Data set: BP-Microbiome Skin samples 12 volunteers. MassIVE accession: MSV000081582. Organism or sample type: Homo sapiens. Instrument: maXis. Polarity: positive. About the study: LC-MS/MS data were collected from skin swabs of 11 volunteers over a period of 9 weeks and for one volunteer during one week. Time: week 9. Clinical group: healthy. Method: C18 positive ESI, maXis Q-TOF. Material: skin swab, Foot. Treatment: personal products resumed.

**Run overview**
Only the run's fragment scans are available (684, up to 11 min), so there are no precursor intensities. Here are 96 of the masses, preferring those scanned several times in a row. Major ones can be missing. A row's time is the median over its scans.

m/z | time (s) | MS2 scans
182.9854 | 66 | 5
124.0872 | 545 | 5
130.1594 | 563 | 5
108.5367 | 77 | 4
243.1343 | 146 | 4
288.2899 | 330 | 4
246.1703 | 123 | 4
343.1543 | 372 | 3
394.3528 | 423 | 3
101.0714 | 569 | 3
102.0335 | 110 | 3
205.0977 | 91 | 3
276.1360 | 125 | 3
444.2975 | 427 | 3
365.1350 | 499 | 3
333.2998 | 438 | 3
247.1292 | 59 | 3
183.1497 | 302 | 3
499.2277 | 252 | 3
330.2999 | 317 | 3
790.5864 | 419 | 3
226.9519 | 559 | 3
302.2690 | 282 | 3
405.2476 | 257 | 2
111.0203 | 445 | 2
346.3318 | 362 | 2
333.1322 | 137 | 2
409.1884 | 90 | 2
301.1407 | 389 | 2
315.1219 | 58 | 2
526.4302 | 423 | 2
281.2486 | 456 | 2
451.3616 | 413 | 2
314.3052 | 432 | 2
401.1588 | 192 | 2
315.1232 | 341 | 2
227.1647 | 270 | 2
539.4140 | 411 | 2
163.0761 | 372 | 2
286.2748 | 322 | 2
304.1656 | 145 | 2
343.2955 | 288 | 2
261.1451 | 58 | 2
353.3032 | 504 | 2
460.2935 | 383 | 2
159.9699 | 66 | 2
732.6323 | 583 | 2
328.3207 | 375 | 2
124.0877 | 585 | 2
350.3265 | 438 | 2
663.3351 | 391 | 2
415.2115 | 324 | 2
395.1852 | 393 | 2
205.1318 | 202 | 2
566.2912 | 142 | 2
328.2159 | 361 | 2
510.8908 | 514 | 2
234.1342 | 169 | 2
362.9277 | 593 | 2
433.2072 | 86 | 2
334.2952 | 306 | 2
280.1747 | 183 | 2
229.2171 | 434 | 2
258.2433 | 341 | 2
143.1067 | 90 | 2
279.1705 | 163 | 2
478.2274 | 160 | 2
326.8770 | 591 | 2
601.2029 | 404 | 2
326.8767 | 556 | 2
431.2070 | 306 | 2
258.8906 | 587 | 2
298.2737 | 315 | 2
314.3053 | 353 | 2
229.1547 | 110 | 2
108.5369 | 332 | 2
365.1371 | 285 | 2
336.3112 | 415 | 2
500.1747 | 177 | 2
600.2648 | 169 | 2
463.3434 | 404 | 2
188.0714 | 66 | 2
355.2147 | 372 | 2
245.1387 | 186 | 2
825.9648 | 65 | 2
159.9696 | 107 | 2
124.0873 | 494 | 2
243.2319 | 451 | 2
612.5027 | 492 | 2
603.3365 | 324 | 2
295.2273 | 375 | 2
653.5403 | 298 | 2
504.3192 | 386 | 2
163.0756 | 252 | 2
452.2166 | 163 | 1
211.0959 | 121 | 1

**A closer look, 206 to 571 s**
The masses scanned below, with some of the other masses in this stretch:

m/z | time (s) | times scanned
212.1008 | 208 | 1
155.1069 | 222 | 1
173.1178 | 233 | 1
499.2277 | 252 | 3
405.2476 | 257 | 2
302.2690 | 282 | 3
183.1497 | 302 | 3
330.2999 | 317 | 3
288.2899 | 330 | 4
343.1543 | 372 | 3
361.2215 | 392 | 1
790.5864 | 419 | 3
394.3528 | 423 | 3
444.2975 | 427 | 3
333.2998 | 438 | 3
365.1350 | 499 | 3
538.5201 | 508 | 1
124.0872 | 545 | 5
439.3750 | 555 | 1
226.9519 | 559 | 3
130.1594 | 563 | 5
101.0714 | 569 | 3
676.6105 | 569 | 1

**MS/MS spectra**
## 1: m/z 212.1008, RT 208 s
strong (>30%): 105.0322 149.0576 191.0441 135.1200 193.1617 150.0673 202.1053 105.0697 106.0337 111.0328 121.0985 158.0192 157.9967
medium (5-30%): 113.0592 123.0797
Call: Tentative composition C11H15O4+. What was isolated is the M+1 isotope of that ion.

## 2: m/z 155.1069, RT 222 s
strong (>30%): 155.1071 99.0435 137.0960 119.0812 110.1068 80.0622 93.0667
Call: Ion C9H15O2+, likely [M+H]+ of C9H14O2; structure open. (p = 0.97).
Fragment ions: 99.0435 = C5H7O2+; 137.0960 = C9H13O+; 155.1071 = C9H15O2+ (precursor)
Candidates for C9H14O2 [M+H]+, with the chance of each: 35% 5-pentyl-3H-furan-2-one, CCCCCC1=CCC(=O)O1; 5% 2-methyl-1-oxaspiro[4.4]nonan-9-one, CC1CCC2(CCCC2=O)O1; 4% 1,7-dioxaspiro[5.5]undec-4-ene, C1=CC2(CCCCO2)OCC1; 56% none of these

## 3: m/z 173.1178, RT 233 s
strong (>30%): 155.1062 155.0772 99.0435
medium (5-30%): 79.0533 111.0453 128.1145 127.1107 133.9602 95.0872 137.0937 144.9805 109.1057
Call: Ion C9H17O3+, likely [M+H]+ of C9H16O3; structure open. (p = 0.90).
Fragment ions: 79.0533 = C6H7+; 99.0435 = C5H7O2+; 111.0453 = C6H7O2+; 127.1107 = C8H15O+; 155.1062 = C9H15O2+
Candidates for C9H16O3 [M+H]+, with the chance of each: 5% 4-oxononanoic acid, CCCCCC(=O)CCC(=O)O; 4% 7-methyl-4-oxo-octanoic acid, CC(C)CCC(=O)CCC(=O)O; 3% 7-methyl-6-oxo-octanoic acid, CC(C)C(=O)CCCCC(=O)O; 88% none of these

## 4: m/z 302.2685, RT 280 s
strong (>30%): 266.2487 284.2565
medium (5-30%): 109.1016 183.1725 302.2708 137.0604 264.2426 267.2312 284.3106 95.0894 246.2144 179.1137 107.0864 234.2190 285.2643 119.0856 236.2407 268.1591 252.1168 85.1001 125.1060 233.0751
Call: Composition C17H36NO3+; not identified further. (p = 0.93).
Fragment ions: 85.1001 = C6H13+; 107.0864 = C8H11+; 109.1016 = C8H13+; 119.0856 = C9H11+; 183.1725 = C12H23O+; 266.2487 = C17H32NO+; 267.2312 = C17H31O2+; 284.2565 = C17H34NO2+; 302.2708 = C17H36NO3+ (precursor)

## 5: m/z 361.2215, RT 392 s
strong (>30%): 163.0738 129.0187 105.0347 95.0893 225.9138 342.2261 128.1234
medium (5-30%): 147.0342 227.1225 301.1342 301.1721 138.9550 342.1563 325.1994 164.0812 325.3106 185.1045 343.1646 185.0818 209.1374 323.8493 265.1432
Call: [M+H]+ of C18H32O7; best candidate, uncertain: Tributyl citrate, CCCCOC(=O)CC(O)(CC(=O)OCCCC)C(=O)OCCCC. Much of the strong signal is not assigned to this ion.

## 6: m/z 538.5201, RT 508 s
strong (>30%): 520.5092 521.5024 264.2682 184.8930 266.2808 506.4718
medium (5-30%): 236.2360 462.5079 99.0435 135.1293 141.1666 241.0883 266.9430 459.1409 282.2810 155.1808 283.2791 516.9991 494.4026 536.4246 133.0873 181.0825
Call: Fragments are those of a ceramide. Mass fits Cer 34:1;O2, C34H67NO3, as [M+H]+. Sum composition; the individual chains are not resolved.
Fragment ions: 99.0435 = C5H7O2+; 236.2360 = C16H30N+; 264.2682 = C18H34N+; 282.2810 = C18H36NO+; 520.5092 = C34H66NO2+

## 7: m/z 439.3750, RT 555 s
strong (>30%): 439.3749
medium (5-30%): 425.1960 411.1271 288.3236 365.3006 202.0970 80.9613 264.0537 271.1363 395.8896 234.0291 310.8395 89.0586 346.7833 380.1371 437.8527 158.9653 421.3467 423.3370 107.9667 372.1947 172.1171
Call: Composition C25H52NaO4+; not identified further. This ion alone may not settle the call.

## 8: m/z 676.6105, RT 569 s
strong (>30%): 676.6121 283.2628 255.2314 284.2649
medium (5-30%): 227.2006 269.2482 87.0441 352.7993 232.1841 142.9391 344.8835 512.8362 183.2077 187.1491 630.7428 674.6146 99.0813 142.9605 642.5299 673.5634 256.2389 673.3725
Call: Small ions: 99.0813 C6H11O+, 87.0441 C4H7O2+.

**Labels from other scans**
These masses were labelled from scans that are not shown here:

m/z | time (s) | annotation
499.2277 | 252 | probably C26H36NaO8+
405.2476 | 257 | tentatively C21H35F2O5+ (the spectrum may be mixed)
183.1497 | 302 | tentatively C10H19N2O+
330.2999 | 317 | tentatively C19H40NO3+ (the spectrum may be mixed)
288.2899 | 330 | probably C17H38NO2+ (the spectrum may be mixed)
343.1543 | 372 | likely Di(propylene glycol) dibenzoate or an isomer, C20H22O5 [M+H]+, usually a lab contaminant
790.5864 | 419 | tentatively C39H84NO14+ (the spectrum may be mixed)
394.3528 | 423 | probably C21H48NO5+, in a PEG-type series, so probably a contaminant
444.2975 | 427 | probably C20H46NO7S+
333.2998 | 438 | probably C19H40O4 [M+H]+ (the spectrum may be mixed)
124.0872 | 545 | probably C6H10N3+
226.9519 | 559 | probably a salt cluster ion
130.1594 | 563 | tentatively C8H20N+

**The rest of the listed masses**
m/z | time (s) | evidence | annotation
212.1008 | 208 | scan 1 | perhaps an isotope peak of C11H15O4+
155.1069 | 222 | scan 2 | probably C9H14O2 [M+H]+
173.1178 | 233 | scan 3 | probably C9H16O3 [M+H]+
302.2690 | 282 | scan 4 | C17H36NO3+
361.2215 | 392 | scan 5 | tentatively Tributyl citrate, C18H32O7 [M+H]+ (the spectrum may be mixed), usually a lab contaminant
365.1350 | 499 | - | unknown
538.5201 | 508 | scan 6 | Cer 34:1;O2, C34H67NO3 [M+H]+
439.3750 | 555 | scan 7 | probably C25H52NaO4+
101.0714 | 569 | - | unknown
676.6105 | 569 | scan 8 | unknown